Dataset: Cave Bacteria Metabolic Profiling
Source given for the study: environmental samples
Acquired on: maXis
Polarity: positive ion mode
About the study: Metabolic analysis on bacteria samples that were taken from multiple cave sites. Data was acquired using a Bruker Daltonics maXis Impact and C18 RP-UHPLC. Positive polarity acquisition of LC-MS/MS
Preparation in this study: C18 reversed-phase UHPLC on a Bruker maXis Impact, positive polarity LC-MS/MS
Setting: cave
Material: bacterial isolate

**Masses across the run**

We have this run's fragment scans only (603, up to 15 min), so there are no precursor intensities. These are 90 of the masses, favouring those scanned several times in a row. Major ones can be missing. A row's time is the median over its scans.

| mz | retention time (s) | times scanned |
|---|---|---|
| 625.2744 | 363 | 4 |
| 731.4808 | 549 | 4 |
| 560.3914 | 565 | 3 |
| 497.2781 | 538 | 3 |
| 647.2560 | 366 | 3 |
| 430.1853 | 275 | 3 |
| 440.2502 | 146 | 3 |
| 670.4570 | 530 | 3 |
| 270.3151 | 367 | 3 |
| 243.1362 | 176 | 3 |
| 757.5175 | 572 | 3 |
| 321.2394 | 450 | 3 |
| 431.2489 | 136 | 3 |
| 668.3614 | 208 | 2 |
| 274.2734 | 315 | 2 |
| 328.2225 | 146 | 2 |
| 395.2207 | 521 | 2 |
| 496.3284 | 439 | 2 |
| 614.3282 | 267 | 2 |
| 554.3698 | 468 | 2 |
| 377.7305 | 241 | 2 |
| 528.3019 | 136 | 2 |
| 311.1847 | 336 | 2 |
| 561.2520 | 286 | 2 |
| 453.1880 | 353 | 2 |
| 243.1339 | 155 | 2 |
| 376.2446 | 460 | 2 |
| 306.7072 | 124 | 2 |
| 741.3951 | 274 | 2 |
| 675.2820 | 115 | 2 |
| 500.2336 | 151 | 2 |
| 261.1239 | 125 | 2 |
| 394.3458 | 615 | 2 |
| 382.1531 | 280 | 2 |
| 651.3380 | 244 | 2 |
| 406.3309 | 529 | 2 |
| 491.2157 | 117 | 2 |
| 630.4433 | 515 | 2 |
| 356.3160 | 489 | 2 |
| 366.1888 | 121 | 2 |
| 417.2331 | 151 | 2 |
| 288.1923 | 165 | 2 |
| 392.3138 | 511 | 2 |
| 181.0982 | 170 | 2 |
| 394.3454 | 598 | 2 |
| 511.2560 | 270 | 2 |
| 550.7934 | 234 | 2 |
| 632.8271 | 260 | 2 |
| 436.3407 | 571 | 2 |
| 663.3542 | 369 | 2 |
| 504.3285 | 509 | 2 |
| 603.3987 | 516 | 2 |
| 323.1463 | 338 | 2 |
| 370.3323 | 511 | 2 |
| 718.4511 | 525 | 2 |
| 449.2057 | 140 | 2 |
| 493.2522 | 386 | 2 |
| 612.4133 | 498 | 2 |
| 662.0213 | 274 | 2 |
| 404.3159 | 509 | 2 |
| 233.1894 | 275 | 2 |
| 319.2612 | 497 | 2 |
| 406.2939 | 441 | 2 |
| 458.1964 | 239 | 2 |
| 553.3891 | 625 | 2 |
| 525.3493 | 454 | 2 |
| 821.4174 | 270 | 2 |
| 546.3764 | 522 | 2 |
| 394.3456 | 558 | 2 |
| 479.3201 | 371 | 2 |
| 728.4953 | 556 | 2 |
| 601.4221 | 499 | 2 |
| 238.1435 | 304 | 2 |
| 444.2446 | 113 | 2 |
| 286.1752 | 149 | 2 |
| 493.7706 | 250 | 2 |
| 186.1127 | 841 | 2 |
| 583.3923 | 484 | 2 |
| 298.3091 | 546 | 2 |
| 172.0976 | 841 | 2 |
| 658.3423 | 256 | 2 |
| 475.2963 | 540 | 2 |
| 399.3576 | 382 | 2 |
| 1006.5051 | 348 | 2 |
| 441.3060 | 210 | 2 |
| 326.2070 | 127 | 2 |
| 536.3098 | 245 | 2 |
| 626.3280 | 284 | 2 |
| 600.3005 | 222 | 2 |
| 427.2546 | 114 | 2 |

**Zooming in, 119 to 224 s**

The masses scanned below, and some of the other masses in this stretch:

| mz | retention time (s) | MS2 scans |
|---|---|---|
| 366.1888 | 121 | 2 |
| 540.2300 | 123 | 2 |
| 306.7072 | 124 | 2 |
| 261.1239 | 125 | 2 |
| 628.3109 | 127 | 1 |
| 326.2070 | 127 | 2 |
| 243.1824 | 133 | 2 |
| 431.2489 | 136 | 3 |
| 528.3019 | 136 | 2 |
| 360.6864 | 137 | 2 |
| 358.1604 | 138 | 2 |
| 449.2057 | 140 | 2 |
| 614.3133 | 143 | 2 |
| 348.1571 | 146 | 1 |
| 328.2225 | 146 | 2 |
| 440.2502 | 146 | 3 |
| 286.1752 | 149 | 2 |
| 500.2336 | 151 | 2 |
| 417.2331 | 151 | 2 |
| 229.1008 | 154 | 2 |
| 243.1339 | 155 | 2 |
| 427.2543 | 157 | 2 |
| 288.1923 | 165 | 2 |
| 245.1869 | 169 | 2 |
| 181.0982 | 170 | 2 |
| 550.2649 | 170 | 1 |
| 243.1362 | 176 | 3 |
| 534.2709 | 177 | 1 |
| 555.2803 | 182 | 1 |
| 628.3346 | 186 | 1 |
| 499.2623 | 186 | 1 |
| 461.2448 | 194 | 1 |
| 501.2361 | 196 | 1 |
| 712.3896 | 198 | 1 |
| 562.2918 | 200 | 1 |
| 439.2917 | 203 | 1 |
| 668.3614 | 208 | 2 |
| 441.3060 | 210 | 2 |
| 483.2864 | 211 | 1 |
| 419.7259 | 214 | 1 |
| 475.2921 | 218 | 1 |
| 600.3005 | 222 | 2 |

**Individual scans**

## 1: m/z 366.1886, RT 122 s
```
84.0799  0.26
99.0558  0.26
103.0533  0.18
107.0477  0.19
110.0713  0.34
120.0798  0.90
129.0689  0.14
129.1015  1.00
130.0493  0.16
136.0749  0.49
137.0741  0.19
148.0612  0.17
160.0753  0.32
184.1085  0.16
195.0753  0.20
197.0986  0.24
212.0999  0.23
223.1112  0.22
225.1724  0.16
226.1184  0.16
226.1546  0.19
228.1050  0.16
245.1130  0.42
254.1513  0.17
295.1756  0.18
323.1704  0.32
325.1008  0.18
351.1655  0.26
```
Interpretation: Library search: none. No confident formula. Low-mass fragments fit 99.0558 C4H7N2O+, 84.0799 C5H10N+. Often a marker: 84.0799 (lysine or pipecolate immonium); isomers are possible.

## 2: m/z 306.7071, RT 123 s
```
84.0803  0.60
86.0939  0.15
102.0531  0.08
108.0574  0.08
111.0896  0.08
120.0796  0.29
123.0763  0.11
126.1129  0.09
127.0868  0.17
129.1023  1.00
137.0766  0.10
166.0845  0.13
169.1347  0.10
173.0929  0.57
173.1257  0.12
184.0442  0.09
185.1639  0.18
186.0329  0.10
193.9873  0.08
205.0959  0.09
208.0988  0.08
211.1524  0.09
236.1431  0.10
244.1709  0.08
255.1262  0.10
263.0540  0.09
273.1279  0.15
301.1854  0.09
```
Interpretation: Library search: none. No confident formula. Low-mass fragments fit 102.0531 C4H8NO2+, 84.0803 C5H10N+. Often a marker: 84.0803 (lysine or pipecolate immonium); isomers are possible.

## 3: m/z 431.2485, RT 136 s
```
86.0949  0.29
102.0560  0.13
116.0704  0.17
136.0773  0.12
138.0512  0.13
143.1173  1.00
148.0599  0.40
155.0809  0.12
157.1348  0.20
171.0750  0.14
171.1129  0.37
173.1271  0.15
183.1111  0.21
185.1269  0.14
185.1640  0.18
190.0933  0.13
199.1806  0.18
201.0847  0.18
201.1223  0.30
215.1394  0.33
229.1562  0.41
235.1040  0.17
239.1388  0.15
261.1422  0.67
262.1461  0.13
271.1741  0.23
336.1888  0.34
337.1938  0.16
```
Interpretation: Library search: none. No confident formula. Low-mass fragments fit 157.1348 C8H17N2O+, 116.0704 C5H10NO2+, 102.0560 C4H8NO2+, 86.0949 C5H12N+. Often a marker: 86.0949 (leucine or isoleucine immonium); isomers are possible.

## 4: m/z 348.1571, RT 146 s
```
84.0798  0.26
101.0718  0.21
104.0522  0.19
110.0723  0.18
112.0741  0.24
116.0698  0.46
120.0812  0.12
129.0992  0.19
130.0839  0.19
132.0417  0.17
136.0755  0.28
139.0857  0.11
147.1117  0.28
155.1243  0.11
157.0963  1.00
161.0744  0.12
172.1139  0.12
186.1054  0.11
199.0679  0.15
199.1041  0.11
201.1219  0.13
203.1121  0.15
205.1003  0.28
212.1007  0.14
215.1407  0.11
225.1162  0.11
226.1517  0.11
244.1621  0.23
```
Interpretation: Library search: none. No confident formula. Losses from the precursor: C6H10O5 to 186.1054. Low-mass fragments fit 116.0698 C5H10NO2+, 101.0718 C4H9N2O+, 84.0798 C5H10N+. Often a marker: 84.0798 (lysine or pipecolate immonium); isomers are possible.

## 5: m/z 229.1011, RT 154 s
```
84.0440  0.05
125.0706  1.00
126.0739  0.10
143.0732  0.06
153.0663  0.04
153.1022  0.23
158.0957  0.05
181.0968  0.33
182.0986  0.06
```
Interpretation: [M+H]+ of C10H16N2O2S; a weak lead is cyclo(methionylpropyl), CSCCC1NC(=O)C2CCCN2C1=O or something close to it. Estimated probability 0.55.
Peaks: 84.0440 C4H6NO+; 125.0706 C6H9N2O+; 153.1022 C8H13N2O+ (C2H4OS lost); 181.0968 C9H13N2O2+ (CH4S lost)

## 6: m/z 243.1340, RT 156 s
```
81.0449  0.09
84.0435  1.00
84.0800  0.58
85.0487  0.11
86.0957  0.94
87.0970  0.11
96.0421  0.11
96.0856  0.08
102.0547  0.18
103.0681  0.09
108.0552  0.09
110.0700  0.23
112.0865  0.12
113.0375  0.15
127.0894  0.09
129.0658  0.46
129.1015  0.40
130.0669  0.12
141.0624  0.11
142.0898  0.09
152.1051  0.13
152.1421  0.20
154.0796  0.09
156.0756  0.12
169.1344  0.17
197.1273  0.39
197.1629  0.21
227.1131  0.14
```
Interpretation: C11H19N2O4+; most likely C11H18N2O4 as [M+H]+. No structure assigned. Estimated probability 0.78.
Structure candidates for C11H18N2O4 [M+H]+, most likely first: 3-(5-butan-2-yl-3,6-dioxopiperazin-2-yl)propanoic acid, CCC(C)C1NC(=O)C(CCC(=O)O)NC1=O, p=0.09; CC(C)CC1NC(=O)C(CCC(=O)O)NC1=O, p=0.08; something else, p=0.83
Peaks: 81.0449 C4H5N2+; 84.0435 C4H6NO+; 84.0800 C5H10N+; 86.0957 C5H12N+; 102.0547 C4H8NO2+; 113.0375 C9H5+; 129.0658 C5H9N2O2+; 129.1015 C6H13N2O+; 152.1051 C9H14NO+ (C2H5NO3 lost); 152.1421 C10H18N+ (CHNO4 lost); 169.1344 C9H17N2O+ (C2H2O3 lost); 197.1273 C10H17N2O2+ (CH2O2 lost)

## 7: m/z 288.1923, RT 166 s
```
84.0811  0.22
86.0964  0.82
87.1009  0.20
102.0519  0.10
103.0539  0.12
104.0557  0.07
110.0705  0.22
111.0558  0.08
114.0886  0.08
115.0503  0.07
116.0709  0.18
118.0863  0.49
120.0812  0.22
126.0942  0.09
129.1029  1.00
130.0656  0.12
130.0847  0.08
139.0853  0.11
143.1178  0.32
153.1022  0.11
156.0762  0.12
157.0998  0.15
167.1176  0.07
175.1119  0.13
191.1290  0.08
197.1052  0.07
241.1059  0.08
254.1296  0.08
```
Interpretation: C13H26N3O4+; most likely C13H25N3O4 as [M+H]+. No structure assigned. Estimated probability 0.86.
Structure candidates for C13H25N3O4 [M+H]+, most likely first: Ile-Gly-Val, CCC(C)C(N)C(=O)NCC(=O)NC(C(=O)O)C(C)C, p=0.12; Leu-Gly-Val, CC(C)CC(N)C(=O)NCC(=O)NC(C(=O)O)C(C)C, p=0.11; something else, p=0.77
Peaks: 84.0811 C5H10N+; 86.0964 C5H12N+; 103.0539 C8H7+; 110.0705 C5H8N3+; 111.0558 C5H7N2O+; 115.0503 C4H7N2O2+; 116.0709 C5H10NO2+; 118.0863 C5H12NO2+; 120.0812 C8H10N+; 129.1029 C6H13N2O+; 130.0656 C9H8N+; 130.0847 C6H12NO2+; 139.0853 C7H11N2O+; 143.1178 C7H15N2O+; 153.1022 C8H13N2O+; 156.0762 C6H10N3O2+; 157.0998 C12H13+; 167.1176 C9H15N2O+; 175.1119 C12H15O+; 191.1290 C9H19O4+ (C4H7N3 lost)

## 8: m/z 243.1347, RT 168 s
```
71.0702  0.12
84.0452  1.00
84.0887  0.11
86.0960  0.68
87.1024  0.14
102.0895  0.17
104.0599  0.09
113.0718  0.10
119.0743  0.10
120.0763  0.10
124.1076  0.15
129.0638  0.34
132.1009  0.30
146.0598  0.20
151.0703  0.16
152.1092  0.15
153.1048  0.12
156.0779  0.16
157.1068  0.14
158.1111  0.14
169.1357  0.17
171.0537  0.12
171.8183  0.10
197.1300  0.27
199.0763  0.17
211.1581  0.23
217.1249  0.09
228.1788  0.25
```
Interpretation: Tentative composition C11H19N2O4+. Estimated probability 0.53.
Structure candidates for C11H18N2O4 [M+H]+, most likely first: Pyroglutamylleucine, CC(C)CC(NC(=O)C1CCC(=O)N1)C(=O)O, p=0.14; something else, p=0.86
Peaks: 84.0452 C4H6NO+; 86.0960 C5H12N+; 102.0895 C5H12NO+; 113.0718 C5H9N2O+; 129.0638 C5H9N2O2+; 132.1009 C6H14NO2+; 146.0598 C9H8NO+; 151.0703 C4H11N2O4+ (C7H8 lost); 197.1300 C10H17N2O2+ (CH2O2 lost)

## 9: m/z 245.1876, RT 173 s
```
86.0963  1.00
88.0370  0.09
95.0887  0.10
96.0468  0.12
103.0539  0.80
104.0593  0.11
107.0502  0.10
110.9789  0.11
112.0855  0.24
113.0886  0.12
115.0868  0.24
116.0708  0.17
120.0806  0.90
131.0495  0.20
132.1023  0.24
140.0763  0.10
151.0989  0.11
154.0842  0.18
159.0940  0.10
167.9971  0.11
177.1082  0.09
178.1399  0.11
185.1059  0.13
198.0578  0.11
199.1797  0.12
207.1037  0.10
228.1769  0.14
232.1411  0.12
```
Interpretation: C12H25N2O3+; most likely C12H24N2O3 as [M+H]+. No structure assigned. This scan alone may not settle the call. Estimated probability 0.72.
Structure candidates for C12H24N2O3 [M+H]+, most likely first: Leucylleucine, CC(C)CC(N)C(=O)NC(CC(C)C)C(=O)O, p=0.15; H-Leu-Ile-OH, CCC(C)C(NC(=O)C(N)CC(C)C)C(=O)O, p=0.03; something else, p=0.82
Peaks: 86.0963 C5H12N+; 103.0539 C8H7+; 107.0502 C7H7O+; 115.0868 C5H11N2O+; 116.0708 C5H10NO2+; 120.0806 C8H10N+; 131.0495 C9H7O+; 132.1023 C6H14NO2+; 199.1797 C11H23N2O+ (CH2O2 lost)

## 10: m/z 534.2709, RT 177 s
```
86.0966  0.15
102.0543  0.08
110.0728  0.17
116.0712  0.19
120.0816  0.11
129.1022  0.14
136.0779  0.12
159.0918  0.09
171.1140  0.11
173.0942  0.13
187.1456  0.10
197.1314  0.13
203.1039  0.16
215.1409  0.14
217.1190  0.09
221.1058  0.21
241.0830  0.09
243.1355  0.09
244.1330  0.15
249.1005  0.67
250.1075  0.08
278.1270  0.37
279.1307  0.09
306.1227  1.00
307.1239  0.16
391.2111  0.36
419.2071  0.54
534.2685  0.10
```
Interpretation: C24H36N7O7+; most likely C24H35N7O7 as [M+H]+. No structure assigned. Estimated probability 0.95.
Peaks: 86.0966 C5H12N+; 102.0543 C4H8NO2+; 116.0712 C5H10NO2+; 120.0816 C8H10N+; 129.1022 C6H13N2O+; 159.0918 C10H11N2+; 171.1140 C8H15N2O2+; 197.1314 C15H17+; 221.1058 C15H13N2+; 306.1227 C13H16N5O4+; 534.2685 precursor

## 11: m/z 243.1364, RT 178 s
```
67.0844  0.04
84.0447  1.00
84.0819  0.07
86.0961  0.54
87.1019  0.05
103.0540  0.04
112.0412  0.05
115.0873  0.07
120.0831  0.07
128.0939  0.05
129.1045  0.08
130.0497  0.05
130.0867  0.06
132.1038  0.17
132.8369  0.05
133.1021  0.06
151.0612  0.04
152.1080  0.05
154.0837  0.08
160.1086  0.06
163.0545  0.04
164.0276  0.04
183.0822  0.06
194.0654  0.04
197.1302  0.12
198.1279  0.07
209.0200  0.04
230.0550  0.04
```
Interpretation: Tentative composition C11H19N2O4+. This scan alone may not settle the call. Estimated probability 0.78.
Peaks: 84.0447 C4H6NO+; 84.0819 C5H10N+; 86.0961 C5H12N+; 103.0540 C8H7+; 115.0873 C5H11N2O+; 130.0497 C5H8NO3+; 130.0867 C6H12NO2+; 133.1021 C10H13+; 152.1080 C9H14NO+ (C2H5NO3 lost); 197.1302 C10H17N2O2+ (CH2O2 lost)

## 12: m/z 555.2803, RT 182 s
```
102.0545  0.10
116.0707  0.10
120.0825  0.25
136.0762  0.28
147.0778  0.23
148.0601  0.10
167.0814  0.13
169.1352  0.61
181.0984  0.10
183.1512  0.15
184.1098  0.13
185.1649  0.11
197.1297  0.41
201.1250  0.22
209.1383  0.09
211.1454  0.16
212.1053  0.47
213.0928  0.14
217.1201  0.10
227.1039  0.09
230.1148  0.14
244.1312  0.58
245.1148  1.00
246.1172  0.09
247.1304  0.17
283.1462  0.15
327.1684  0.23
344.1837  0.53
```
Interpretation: C24H39N6O9+; most likely C24H38N6O9 as [M+H]+. No structure assigned. Estimated probability 0.77.
Peaks: 102.0545 C4H8NO2+; 116.0707 C5H10NO2+; 120.0825 C8H10N+; 136.0762 C8H10NO+; 147.0778 C5H11N2O3+; 167.0814 C8H11N2O2+; 169.1352 C9H17N2O+; 181.0984 C9H13N2O2+; 185.1649 C10H21N2O+; 197.1297 C10H17N2O2+

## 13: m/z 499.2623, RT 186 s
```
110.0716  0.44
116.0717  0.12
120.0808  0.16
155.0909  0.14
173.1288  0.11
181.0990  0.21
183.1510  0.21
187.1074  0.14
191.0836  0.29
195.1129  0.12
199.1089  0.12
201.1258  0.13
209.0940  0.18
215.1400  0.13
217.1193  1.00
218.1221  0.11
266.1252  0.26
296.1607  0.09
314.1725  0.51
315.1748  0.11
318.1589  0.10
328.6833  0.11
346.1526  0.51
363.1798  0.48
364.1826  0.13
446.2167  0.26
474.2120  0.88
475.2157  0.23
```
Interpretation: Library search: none. No confident formula. Low-mass fragments fit 116.0717 C5H10NO2+.

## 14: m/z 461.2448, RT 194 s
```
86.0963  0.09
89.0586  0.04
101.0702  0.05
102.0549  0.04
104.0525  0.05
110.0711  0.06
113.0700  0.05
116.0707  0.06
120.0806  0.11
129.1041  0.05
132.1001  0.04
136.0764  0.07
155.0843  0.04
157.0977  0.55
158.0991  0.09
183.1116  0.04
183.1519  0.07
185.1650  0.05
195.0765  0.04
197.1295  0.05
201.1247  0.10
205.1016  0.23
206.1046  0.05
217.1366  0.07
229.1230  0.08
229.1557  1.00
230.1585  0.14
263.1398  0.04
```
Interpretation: C20H37N4O6S+; most likely C20H36N4O6S as [M+H]+. No structure assigned. Estimated probability 0.92. Likely class: Carboxylic acids and derivatives.
Structure candidates for C20H36N4O6S [M+H]+, most likely first: CCC(C)C(NC(=O)C1CCCN1C(=O)C(CCSC)NC(=O)C(N)C(C)O)C(=O)O (in silico), p=0.13; CSCCC(NC(=O)C(N)C(C)O)C(=O)N1CCCC1C(=O)NC(CC(C)C)C(=O)O (in silico), p=0.06; something else, p=0.81
Peaks: 86.0963 C5H12N+; 101.0702 C4H9N2O+; 104.0525 C4H10NS+; 110.0711 C5H8N3+; 113.0700 C5H9N2O+; 116.0707 C5H10NO2+; 120.0806 C8H10N+; 136.0764 C8H10NO+; 155.0843 C12H11+; 157.0977 C7H13N2O2+; 185.1650 C10H21N2O+; 197.1295 C10H17N2O2+; 217.1366 C10H21N2OS+

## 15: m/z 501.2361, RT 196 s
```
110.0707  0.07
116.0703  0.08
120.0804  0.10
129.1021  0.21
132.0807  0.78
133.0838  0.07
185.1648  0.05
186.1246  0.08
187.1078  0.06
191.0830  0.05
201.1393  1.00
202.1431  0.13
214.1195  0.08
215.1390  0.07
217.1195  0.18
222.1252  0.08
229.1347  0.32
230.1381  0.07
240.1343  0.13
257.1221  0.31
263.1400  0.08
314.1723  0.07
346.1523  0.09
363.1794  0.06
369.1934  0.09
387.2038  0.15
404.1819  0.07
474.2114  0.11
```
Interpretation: Tentative composition C23H34N4NaO7+. Another ion of the same compound would help confirm this. Estimated probability 0.81.
Peaks: 110.0707 C5H8N3+; 116.0703 C5H10NO2+; 120.0804 C8H10N+; 129.1021 C6H13N2O+; 132.0807 C9H10N+; 185.1648 C10H21N2O+; 201.1393 C13H17N2+; 229.1347 C14H17N2O+; 346.1523 C21H20N3O2+

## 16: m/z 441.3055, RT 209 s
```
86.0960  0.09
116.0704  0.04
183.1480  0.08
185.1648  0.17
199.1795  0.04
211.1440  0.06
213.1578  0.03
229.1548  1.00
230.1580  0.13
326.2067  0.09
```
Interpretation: C22H41N4O5+; most likely C22H40N4O5 as [M+H]+. No structure assigned. Estimated probability 0.94.
Structure candidates for C22H40N4O5 [M+H]+, most likely first: CCC(C)C(NC(=O)C1CCCN1C(=O)C(NC(=O)C(N)CC(C)C)C(C)C)C(=O)O (in silico), p=0.04; CC(C)CC(N)C(=O)NC(C(=O)N1CCCC1C(=O)NC(CC(C)C)C(=O)O)C(C)C (in silico), p=0.03; CCC(C)C(N)C(=O)NC(C(=O)N1CCCC1C(=O)NC(C(=O)O)C(C)CC)C(C)C (in silico), p=0.03; something else, p=0.90
Peaks: 86.0960 C5H12N+; 116.0704 C5H10NO2+; 183.1480 C10H19N2O+; 185.1648 C10H21N2O+; 211.1440 C11H19N2O2+; 229.1548 C11H21N2O3+; 326.2067 C16H28N3O4+

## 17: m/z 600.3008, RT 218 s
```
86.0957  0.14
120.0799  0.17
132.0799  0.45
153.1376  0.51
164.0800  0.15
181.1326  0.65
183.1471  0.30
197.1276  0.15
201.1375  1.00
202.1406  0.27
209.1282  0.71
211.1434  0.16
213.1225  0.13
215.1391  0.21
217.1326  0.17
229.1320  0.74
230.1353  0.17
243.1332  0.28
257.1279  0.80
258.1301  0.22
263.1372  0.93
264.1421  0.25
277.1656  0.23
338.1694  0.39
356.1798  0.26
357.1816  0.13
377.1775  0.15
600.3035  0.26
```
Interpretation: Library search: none. No confident formula. Low-mass fragments fit 86.0957 C5H12N+.

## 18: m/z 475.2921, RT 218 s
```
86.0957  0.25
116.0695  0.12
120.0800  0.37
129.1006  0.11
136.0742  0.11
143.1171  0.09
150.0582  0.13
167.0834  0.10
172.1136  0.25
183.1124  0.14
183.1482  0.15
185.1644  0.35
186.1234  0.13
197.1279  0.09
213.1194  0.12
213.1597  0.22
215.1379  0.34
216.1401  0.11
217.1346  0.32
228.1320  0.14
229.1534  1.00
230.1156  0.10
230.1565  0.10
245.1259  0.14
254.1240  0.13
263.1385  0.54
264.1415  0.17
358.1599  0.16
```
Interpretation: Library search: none. No confident formula. Low-mass fragments fit 116.0695 C5H10NO2+, 86.0957 C5H12N+. Often a marker: 86.0957 (leucine or isoleucine immonium); isomers are possible.

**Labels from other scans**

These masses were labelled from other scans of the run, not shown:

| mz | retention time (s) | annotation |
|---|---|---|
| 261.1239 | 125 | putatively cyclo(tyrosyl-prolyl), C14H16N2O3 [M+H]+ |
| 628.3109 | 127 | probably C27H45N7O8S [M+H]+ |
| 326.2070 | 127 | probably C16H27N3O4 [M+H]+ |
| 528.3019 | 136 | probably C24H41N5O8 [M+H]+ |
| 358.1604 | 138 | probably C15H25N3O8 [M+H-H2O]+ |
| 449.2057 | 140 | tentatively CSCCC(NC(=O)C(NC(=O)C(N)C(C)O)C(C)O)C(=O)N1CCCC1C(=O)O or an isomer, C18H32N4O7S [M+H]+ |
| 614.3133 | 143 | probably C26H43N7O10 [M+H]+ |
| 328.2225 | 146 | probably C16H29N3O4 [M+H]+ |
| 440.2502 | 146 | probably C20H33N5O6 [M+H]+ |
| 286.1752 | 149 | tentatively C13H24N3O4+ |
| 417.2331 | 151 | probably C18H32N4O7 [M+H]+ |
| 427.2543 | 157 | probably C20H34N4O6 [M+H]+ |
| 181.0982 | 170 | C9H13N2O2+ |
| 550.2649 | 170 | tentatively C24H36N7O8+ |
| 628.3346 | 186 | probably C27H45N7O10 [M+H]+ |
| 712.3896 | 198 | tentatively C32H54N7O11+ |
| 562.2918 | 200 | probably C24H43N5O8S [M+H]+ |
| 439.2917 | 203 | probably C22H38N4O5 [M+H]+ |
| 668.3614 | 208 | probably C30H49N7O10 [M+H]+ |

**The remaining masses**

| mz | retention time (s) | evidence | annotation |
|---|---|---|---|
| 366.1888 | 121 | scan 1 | unknown |
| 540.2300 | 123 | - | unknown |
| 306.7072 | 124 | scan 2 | unknown |
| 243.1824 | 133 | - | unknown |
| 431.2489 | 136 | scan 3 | unknown |
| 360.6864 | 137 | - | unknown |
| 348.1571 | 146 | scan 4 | unknown |
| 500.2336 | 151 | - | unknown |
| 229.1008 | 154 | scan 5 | tentatively cyclo(methionylpropyl) or an isomer, C10H16N2O2S [M+H]+ |
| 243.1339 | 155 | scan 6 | probably C11H18N2O4 [M+H]+ |
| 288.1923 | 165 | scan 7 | probably C13H25N3O4 [M+H]+ |
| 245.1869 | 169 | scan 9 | probably C12H24N2O3 [M+H]+ |
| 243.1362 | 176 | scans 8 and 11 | tentatively C11H19N2O4+ |
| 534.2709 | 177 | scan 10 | probably C24H35N7O7 [M+H]+ |
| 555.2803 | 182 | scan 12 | probably C24H38N6O9 [M+H]+ |
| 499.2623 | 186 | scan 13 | unknown |
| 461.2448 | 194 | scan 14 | probably C20H36N4O6S [M+H]+ |
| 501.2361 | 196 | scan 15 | tentatively C23H34N4NaO7+ |
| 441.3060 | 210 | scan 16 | probably C22H40N4O5 [M+H]+ |
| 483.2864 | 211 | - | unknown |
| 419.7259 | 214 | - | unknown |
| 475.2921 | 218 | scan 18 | unknown |
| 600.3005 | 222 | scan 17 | unknown |